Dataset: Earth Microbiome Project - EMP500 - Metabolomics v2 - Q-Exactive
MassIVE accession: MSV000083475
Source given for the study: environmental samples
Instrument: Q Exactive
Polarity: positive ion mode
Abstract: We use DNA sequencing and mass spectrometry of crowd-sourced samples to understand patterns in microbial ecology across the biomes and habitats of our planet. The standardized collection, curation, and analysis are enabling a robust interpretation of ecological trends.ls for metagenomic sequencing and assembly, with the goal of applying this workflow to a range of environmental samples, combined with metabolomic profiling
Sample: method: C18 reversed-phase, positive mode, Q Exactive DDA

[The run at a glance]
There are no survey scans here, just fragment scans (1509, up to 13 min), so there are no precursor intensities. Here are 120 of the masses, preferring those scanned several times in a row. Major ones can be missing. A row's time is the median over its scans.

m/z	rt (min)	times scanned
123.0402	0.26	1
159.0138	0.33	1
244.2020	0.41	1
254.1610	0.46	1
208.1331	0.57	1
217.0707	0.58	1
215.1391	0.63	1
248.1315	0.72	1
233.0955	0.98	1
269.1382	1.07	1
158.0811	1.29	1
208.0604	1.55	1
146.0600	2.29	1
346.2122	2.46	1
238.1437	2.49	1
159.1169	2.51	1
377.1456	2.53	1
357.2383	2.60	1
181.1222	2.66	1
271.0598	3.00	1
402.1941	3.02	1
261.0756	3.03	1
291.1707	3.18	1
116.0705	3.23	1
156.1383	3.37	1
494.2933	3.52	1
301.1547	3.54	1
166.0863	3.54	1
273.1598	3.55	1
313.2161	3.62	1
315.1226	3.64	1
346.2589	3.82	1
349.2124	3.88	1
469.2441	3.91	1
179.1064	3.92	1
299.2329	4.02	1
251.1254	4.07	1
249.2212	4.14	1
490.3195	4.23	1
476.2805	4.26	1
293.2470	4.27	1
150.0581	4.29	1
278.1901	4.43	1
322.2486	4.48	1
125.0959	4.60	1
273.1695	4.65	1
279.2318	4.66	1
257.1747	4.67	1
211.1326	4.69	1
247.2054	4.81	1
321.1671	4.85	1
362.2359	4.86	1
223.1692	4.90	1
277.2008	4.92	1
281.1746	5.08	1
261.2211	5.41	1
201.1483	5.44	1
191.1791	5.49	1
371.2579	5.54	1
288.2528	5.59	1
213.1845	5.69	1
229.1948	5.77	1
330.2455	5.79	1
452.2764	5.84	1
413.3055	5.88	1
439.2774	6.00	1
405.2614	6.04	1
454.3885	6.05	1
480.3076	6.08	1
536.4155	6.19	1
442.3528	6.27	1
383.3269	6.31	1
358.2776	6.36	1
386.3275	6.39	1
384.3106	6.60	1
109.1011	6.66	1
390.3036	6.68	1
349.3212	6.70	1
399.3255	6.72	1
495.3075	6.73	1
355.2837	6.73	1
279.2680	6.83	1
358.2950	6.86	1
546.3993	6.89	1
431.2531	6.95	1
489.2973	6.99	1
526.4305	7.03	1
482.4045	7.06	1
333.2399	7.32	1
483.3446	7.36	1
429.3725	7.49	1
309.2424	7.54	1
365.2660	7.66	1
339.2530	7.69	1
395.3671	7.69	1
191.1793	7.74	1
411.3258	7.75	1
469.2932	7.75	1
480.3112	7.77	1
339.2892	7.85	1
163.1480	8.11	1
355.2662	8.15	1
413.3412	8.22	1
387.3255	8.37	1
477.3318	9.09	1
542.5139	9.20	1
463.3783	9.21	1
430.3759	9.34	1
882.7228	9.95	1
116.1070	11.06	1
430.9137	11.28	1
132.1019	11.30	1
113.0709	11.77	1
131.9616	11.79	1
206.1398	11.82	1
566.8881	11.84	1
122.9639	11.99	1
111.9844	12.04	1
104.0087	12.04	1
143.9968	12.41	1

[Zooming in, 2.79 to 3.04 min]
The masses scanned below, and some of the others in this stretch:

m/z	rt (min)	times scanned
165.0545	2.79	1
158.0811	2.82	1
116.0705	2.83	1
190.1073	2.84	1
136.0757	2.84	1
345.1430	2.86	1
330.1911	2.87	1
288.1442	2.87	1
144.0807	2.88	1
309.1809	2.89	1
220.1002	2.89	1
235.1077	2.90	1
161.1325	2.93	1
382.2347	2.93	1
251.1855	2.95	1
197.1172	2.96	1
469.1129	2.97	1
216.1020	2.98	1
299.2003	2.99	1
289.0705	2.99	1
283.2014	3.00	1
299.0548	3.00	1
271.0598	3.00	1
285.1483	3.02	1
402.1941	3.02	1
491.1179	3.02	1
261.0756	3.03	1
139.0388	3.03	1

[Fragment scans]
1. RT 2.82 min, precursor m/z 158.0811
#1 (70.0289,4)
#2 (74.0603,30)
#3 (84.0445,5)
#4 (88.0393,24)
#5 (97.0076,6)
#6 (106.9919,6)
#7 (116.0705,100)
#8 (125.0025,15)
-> The ion is C7H12NO3+.
Annotated peaks:
  m/z 70.0289 C3H4NO+
  m/z 74.0603 C3H8NO+
  m/z 84.0445 C4H6NO+
  m/z 88.0393 C3H6NO2+
  m/z 116.0705 C5H10NO2+

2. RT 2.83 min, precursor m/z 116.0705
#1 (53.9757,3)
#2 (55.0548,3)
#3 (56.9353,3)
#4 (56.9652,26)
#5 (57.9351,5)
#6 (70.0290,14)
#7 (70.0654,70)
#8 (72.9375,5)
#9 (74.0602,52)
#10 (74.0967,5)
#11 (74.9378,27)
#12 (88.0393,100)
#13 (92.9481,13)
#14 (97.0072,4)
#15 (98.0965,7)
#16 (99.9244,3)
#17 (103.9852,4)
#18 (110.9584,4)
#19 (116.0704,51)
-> Ion C5H10NO2+, likely [M+H]+ of C5H9NO2; structure open.
Annotated peaks:
  m/z 70.0290 C3H4NO+
  m/z 70.0654 C4H8N+
  m/z 74.0602 C3H8NO+
  m/z 88.0393 C3H6NO2+
  m/z 116.0704 C5H10NO2+ precursor

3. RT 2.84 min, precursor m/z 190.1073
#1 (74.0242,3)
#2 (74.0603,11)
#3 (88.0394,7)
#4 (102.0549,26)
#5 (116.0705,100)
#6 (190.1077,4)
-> The ion is C8H16NO4+. Class: Carboxylic acids and derivatives.
Annotated peaks:
  m/z 74.0603 C3H8NO+
  m/z 88.0394 C3H6NO2+
  m/z 102.0549 C4H8NO2+
  m/z 116.0705 C5H10NO2+
  m/z 190.1077 C8H16NO4+ precursor

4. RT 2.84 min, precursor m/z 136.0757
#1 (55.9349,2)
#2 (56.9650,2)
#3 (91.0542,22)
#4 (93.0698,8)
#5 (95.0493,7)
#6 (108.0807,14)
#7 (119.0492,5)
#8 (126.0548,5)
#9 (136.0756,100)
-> The ion is C8H10NO+. May be an in-source fragment.
Annotated peaks:
  m/z 91.0542 C7H7+
  m/z 93.0698 C7H9+
  m/z 95.0493 C6H7O+
  m/z 108.0807 C7H10N+
  m/z 119.0492 C8H7O+
  m/z 136.0756 C8H10NO+ precursor

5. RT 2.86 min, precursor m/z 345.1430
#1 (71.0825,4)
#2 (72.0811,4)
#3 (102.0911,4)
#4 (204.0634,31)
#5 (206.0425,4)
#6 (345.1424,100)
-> Tentative composition C16H22N2NaO5+. This scan alone may not settle the call.
Annotated peaks:
  m/z 72.0811 C4H10N+
  m/z 102.0911 C5H12NO+
  m/z 204.0634 C9H11NNaO3+
  m/z 206.0425 C8H9NNaO4+
  m/z 345.1424 C16H22N2NaO5+ precursor

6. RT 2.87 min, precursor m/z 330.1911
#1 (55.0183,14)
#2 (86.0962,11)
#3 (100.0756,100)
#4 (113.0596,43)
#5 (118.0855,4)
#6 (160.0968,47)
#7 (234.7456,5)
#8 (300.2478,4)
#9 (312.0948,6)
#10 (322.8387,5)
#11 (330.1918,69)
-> Tentative composition C16H28NO6+.
Annotated peaks:
  m/z 55.0183 C3H3O+
  m/z 86.0962 C5H12N+
  m/z 100.0756 C5H10NO+
  m/z 113.0596 C6H9O2+
  m/z 118.0855 C5H12NO2+
  m/z 160.0968 C7H14NO3+
  m/z 330.1918 C16H28NO6+ precursor

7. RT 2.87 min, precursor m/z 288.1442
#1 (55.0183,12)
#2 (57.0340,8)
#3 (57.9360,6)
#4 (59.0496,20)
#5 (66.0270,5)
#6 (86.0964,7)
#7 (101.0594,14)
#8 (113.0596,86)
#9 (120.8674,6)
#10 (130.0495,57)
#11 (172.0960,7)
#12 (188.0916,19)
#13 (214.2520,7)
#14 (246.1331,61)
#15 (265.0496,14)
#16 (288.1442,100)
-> Precursor loses C2H2O to 246.1331. Ranked ion formulas (unconfirmed): C13H22NO6+ 0.86. If C13H22NO6+: assigned product ions: 246.1331 C11H20NO5+, 188.0916 C8H14NO4+, 172.0960 C8H14NO3+, 130.0495 C5H8NO3+, 113.0596 C6H9O2+, 101.0594 C5H9O2+, 86.0964 C5H12N+, 59.0496 C3H7O+, 57.0340 C3H5O+, 55.0183 C3H3O+. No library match.

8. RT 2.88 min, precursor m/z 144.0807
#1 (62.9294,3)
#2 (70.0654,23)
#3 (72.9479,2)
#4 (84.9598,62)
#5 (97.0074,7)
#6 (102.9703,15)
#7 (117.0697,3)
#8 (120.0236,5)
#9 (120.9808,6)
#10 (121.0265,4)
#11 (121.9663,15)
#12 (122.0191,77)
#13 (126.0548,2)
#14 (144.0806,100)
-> Tentative composition C10H10N+. May be an in-source fragment. Much of the strong signal is not assigned to this ion.

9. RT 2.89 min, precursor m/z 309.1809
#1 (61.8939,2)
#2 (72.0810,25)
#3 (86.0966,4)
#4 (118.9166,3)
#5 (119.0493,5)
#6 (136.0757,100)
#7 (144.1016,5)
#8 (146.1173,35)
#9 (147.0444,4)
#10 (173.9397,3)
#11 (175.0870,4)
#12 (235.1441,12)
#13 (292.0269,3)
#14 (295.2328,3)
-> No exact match. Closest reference: Tyrosyl-Valine, CC(C)C(NC(=O)C(N)Cc1ccc(O)cc1)C(=O)O ([M+H]+ 281.1496), shifted by +28.0313 (+C2H4). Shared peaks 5, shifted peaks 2. Formula C16H24N2O4, [M+H]+. Treat the relationship as a lead only.
Annotated peaks:
  m/z 72.0810 C4H10N+
  m/z 86.0966 C5H12N+
  m/z 119.0493 C8H7O+
  m/z 136.0757 C8H10NO+
  m/z 144.1016 C7H14NO2+
  m/z 146.1173 C7H16NO2+
  m/z 235.1441 C13H19N2O2+

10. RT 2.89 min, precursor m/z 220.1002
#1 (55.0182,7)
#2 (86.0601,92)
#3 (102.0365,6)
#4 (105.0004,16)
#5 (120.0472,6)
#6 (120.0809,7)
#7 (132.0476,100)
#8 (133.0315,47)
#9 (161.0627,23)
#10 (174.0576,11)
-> Ion C9H18NO3S+, likely [M+H]+ of C9H17NO3S; structure open.
Annotated peaks:
  m/z 55.0182 C3H3O+
  m/z 86.0601 C4H8NO+
  m/z 102.0365 C4H8NS+
  m/z 105.0004 C3H5O2S+
  m/z 120.0472 C4H10NOS+
  m/z 120.0809 C8H10N+
  m/z 132.0476 C5H10NOS+
  m/z 133.0315 C5H9O2S+
  m/z 161.0627 C7H13O2S+
  m/z 174.0576 C7H12NO2S+

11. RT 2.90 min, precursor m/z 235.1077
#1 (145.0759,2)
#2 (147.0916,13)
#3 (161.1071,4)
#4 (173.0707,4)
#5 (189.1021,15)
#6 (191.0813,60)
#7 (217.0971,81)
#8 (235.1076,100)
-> [M+H]+ of C12H14N2O3; best candidate, uncertain: 4-(2-hydroxyethyl)-6,7-dimethyl-1H-quinoxaline-2,3-dione, Cc1cc2[nH]c(=O)c(=O)n(CCO)c2cc1C.
Possible structures for C12H14N2O3 [M+H]+ (probability):
  0.56 4-(2-hydroxyethyl)-6,7-dimethyl-1H-quinoxaline-2,3-dione, Cc1cc2[nH]c(=O)c(=O)n(CCO)c2cc1C
  0.44 none of these
Annotated peaks:
  m/z 147.0916 C9H11N2+
  m/z 161.1071 C10H13N2+
  m/z 173.0707 C10H9N2O+
  m/z 189.1021 C11H13N2O+
  m/z 191.0813 C10H11N2O2+
  m/z 217.0971 C12H13N2O2+
  m/z 235.1076 C12H15N2O3+ precursor

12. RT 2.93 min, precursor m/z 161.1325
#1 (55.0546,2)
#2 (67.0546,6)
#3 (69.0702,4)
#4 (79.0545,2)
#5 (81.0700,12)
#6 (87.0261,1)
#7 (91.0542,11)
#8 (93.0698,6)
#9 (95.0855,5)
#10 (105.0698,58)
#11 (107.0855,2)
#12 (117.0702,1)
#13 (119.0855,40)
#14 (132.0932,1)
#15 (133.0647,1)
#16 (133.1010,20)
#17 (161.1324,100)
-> The ion is C12H17+.
Annotated peaks:
  m/z 67.0546 C5H7+
  m/z 69.0702 C5H9+
  m/z 81.0700 C6H9+
  m/z 91.0542 C7H7+
  m/z 93.0698 C7H9+
  m/z 95.0855 C7H11+
  m/z 105.0698 C8H9+
  m/z 107.0855 C8H11+
  m/z 119.0855 C9H11+
  m/z 133.1010 C10H13+
  m/z 161.1324 C12H17+ precursor

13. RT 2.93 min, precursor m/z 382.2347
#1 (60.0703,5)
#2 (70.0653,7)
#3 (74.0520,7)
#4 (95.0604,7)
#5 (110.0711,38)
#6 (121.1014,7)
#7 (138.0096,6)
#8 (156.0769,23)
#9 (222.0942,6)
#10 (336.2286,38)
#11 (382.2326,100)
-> Precursor loses CH2O2 to 336.2286. Fragments with one fitting formula: 156.0769 C6H10N3O2+, 110.0711 C5H8N3+, 95.0604 C5H7N2+, 70.0653 C4H8N+. Often a marker: 110.0711 (histidine immonium), 70.0653 (proline immonium); isomers are possible. No formula scored well. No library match.

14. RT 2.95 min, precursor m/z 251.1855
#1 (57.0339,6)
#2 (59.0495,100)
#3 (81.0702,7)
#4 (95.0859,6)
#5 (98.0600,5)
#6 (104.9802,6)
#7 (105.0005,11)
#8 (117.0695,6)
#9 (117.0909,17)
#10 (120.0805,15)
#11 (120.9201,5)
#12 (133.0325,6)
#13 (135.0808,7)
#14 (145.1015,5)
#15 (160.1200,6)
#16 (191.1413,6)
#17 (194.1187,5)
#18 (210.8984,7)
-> Ranked ion formulas (unconfirmed): C12H27O5+ 0.63. Top candidate: [M+H]+ of C12H26O5. If C12H27O5+: assigned product ions: 135.0808 C9H11O+, 117.0909 C6H13O2+, 117.0695 C9H9+, 95.0859 C7H11+, 81.0702 C6H9+, 59.0495 C3H7O+, 57.0339 C3H5O+. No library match.

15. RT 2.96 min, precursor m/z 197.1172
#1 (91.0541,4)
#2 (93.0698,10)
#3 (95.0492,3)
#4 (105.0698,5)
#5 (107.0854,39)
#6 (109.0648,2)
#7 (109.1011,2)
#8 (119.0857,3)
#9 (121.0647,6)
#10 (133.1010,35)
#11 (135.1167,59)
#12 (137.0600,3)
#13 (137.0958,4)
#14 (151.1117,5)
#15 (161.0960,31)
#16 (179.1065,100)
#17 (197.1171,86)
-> Loliolide, C11H16O3, [M+H]+, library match (level 2). SMILES CC1(C)CC(O)CC2(C)OC(=O)C=C12.
Annotated peaks:
  m/z 91.0541 C7H7+
  m/z 93.0698 C7H9+
  m/z 95.0492 C6H7O+
  m/z 105.0698 C8H9+
  m/z 107.0854 C8H11+
  m/z 109.0648 C7H9O+
  m/z 109.1011 C8H13+
  m/z 119.0857 C9H11+
  m/z 121.0647 C8H9O+
  m/z 133.1010 C10H13+
  m/z 135.1167 C10H15+
  m/z 137.0600 C8H9O2+
  m/z 137.0958 C9H13O+
  m/z 151.1117 C10H15O+
  m/z 161.0960 C11H13O+
  m/z 179.1065 C11H15O2+
  m/z 197.1171 C11H17O3+ precursor

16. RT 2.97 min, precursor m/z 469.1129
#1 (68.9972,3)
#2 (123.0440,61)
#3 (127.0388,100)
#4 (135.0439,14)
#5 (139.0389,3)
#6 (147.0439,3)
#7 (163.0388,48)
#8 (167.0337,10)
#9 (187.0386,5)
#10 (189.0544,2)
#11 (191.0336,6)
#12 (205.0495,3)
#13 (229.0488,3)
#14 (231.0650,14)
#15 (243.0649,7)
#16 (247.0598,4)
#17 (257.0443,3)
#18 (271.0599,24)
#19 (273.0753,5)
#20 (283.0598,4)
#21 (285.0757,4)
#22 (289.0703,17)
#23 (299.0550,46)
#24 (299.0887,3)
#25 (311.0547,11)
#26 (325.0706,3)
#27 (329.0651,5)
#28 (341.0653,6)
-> Ion C24H21O10+, likely [M+H]+ of C24H20O10; structure open.
Annotated peaks:
  m/z 123.0440 C7H7O2+
  m/z 127.0388 C6H7O3+
  m/z 135.0439 C8H7O2+
  m/z 163.0388 C9H7O3+
  m/z 167.0337 C8H7O4+
  m/z 187.0386 C11H7O3+
  m/z 191.0336 C10H7O4+
  m/z 231.0650 C13H11O4+
  m/z 243.0649 C14H11O4+
  m/z 247.0598 C13H11O5+
  m/z 271.0599 C15H11O5+
  m/z 273.0753 C15H13O5+
  m/z 289.0703 C15H13O6+
  m/z 299.0550 C16H11O6+
  m/z 311.0547 C17H11O6+
  m/z 329.0651 C17H13O7+
  m/z 341.0653 C18H13O7+

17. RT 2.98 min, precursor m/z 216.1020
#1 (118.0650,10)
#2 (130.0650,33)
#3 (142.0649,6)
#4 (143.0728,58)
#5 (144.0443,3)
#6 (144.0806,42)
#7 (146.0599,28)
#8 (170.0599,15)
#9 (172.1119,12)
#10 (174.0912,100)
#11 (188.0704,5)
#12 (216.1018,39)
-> The ion is C13H14NO2+.
Annotated peaks:
  m/z 118.0650 C8H8N+
  m/z 130.0650 C9H8N+
  m/z 142.0649 C10H8N+
  m/z 143.0728 C10H9N+•
  m/z 144.0806 C10H10N+
  m/z 146.0599 C9H8NO+
  m/z 170.0599 C11H8NO+
  m/z 172.1119 C12H14N+
  m/z 174.0912 C11H12NO+
  m/z 188.0704 C11H10NO2+
  m/z 216.1018 C13H14NO2+ precursor

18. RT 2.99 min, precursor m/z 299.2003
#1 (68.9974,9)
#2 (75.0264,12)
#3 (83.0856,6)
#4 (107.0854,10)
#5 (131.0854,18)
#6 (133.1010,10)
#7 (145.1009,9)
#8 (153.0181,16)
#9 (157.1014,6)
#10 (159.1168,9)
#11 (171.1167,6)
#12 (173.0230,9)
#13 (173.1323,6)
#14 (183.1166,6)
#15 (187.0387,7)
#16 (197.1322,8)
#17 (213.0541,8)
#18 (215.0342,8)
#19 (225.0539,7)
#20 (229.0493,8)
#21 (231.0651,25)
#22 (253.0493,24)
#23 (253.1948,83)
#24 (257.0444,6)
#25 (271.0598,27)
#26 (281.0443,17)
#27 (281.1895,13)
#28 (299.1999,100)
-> The ion is C20H27O2+.
Possible structures (probability):
  0.10 5,6-epoxyretinoate, CC(C=CC12OC1(C)CCCC2(C)C)=CC=CC(C)=CC(=O)O as [M+H-H2O]+
  0.05 Phomactin B2, C=C1C2=CC(O)C(C)C1(C)CCC(C)=CCCC1(C)OC1C2=O as [M+H-H2O]+
  0.04 CC12CC=C3C(CC(O)C4C=CC(C=O)=CC34C)C1CCC2 as [M+H]+
  0.81 none of these
Annotated peaks:
  m/z 68.9974 C3HO2+
  m/z 83.0856 C6H11+
  m/z 107.0854 C8H11+
  m/z 131.0854 C10H11+
  m/z 133.1010 C10H13+
  m/z 145.1009 C11H13+
  m/z 157.1014 C12H13+
  m/z 159.1168 C12H15+
  m/z 171.1167 C13H15+
  m/z 173.1323 C13H17+
  m/z 183.1166 C14H15+
  m/z 197.1322 C15H17+
  m/z 253.1948 C19H25+
  m/z 281.1895 C20H25O+
  m/z 299.1999 C20H27O2+ precursor

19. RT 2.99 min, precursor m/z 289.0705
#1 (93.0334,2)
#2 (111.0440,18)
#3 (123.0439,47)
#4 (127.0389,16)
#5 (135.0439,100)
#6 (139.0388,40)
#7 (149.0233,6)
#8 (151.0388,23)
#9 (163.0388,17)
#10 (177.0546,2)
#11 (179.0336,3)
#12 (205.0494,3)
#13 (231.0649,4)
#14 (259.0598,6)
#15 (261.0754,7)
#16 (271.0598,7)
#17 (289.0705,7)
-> The ion is C15H13O6+.
Annotated peaks:
  m/z 111.0440 C6H7O2+
  m/z 123.0439 C7H7O2+
  m/z 127.0389 C6H7O3+
  m/z 135.0439 C8H7O2+
  m/z 139.0388 C7H7O3+
  m/z 149.0233 C8H5O3+
  m/z 151.0388 C8H7O3+
  m/z 163.0388 C9H7O3+
  m/z 231.0649 C13H11O4+
  m/z 259.0598 C14H11O5+
  m/z 261.0754 C14H13O5+
  m/z 271.0598 C15H11O5+
  m/z 289.0705 C15H13O6+ precursor

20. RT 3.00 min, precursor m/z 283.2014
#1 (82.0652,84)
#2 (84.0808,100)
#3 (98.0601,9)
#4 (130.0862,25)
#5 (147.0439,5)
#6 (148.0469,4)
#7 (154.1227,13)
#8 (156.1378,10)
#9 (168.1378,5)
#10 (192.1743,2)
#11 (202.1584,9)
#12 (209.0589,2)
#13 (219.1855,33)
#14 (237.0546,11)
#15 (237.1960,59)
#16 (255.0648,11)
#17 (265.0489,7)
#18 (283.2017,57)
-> The ion is C15H27N2O3+.
Annotated peaks:
  m/z 82.0652 C5H8N+
  m/z 84.0808 C5H10N+
  m/z 98.0601 C5H8NO+
  m/z 130.0862 C6H12NO2+
  m/z 147.0439 C9H7O2+
  m/z 154.1227 C9H16NO+
  m/z 156.1378 C9H18NO+
  m/z 168.1378 C10H18NO+
  m/z 202.1584 C14H20N+
  m/z 219.1855 C14H23N2+
  m/z 237.1960 C14H25N2O+
  m/z 283.2017 C15H27N2O3+ precursor

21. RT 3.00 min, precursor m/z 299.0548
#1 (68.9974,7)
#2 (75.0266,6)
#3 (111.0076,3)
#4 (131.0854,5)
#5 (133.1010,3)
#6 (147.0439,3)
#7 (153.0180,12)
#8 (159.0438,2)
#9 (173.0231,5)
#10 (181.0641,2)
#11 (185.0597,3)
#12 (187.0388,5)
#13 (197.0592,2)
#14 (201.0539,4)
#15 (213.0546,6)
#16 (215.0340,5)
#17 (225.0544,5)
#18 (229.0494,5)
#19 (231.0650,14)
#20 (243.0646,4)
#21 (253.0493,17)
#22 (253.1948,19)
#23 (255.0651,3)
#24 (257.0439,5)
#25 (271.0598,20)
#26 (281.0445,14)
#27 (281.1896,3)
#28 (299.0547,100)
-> Ion C16H11O6+, likely [M+H]+ of C16H10O6; structure open.
Possible structures for C16H10O6 [M+H]+ (probability):
  0.07 O=c1c2c(oc3cc(O)cc(O)c13)COc1cc(O)ccc1-2 (in silico)
  0.07 isochromeno[4,3-b]chromene-2,3,8,10-tetrol, Oc1cc(O)c2c(c1)OC1=c3cc(O)c(O)cc3=COC1=C2
  0.04 4,9,11-trihydroxy-6H-chromeno[3,4-b]chromen-12-one, O=c1c2c(oc3cc(O)cc(O)c13)COc1c(O)cccc1-2
  0.03 O=c1c2c(oc3cc(O)cc(O)c13)-c1cc(O)ccc1CO2 (in silico)
  0.79 none of these
Annotated peaks:
  m/z 68.9974 C3HO2+
  m/z 111.0076 C5H3O3+
  m/z 147.0439 C9H7O2+
  m/z 153.0180 C7H5O4+
  m/z 159.0438 C10H7O2+
  m/z 181.0641 C13H9O+
  m/z 185.0597 C12H9O2+
  m/z 187.0388 C11H7O3+
  m/z 197.0592 C13H9O2+
  m/z 201.0539 C12H9O3+
  m/z 213.0546 C13H9O3+
  m/z 215.0340 C12H7O4+
  m/z 225.0544 C14H9O3+
  m/z 229.0494 C13H9O4+
  m/z 243.0646 C14H11O4+
  m/z 253.0493 C15H9O4+
  m/z 255.0651 C15H11O4+
  m/z 257.0439 C14H9O5+
  m/z 271.0598 C15H11O5+
  m/z 281.0445 C16H9O5+
  m/z 299.0547 C16H11O6+ precursor

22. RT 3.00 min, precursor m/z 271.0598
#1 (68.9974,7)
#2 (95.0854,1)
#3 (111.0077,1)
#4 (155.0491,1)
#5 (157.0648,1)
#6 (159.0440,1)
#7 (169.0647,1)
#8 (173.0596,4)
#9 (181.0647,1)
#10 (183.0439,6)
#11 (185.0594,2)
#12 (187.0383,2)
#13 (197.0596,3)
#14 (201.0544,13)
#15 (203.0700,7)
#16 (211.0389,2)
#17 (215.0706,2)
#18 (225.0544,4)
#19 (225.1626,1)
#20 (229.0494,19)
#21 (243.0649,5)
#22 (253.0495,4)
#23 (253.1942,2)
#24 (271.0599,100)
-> The ion is C15H11O5+.
Annotated peaks:
  m/z 68.9974 C3HO2+
  m/z 111.0077 C5H3O3+
  m/z 155.0491 C11H7O+
  m/z 157.0648 C11H9O+
  m/z 159.0440 C10H7O2+
  m/z 169.0647 C12H9O+
  m/z 173.0596 C11H9O2+
  m/z 183.0439 C12H7O2+
  m/z 185.0594 C12H9O2+
  m/z 187.0383 C11H7O3+
  m/z 197.0596 C13H9O2+
  m/z 201.0544 C12H9O3+
  m/z 211.0389 C13H7O3+
  m/z 215.0706 C13H11O3+
  m/z 225.0544 C14H9O3+
  m/z 229.0494 C13H9O4+
  m/z 243.0649 C14H11O4+
  m/z 253.0495 C15H9O4+
  m/z 271.0599 C15H11O5+ precursor

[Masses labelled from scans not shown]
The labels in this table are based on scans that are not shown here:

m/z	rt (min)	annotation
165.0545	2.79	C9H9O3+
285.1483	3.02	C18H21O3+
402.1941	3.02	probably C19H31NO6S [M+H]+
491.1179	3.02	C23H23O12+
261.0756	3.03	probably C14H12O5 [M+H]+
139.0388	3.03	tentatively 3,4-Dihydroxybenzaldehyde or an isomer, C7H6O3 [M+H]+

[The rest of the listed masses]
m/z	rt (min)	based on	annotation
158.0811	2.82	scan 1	C7H12NO3+
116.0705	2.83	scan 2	probably C5H9NO2 [M+H]+
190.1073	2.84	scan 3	C8H16NO4+
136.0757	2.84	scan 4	C8H10NO+
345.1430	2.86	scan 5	tentatively C16H22N2NaO5+
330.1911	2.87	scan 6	tentatively C16H28NO6+
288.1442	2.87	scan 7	unknown
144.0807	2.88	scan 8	tentatively C10H10N+ (the spectrum may be mixed)
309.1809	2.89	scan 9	probably C16H24N2O4 [M+H]+
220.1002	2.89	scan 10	probably C9H17NO3S [M+H]+
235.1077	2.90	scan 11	tentatively 4-(2-hydroxyethyl)-6,7-dimethyl-1H-quinoxaline-2,3-dione, C12H14N2O3 [M+H]+
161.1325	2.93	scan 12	C12H17+
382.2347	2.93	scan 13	unknown
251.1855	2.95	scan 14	unknown
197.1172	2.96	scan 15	putatively Loliolide, C11H16O3 [M+H]+
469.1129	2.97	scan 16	probably C24H20O10 [M+H]+
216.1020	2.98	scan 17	C13H14NO2+
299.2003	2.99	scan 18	C20H27O2+
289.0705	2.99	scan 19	C15H13O6+
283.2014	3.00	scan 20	C15H27N2O3+
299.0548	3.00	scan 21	probably C16H10O6 [M+H]+
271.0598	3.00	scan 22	C15H11O5+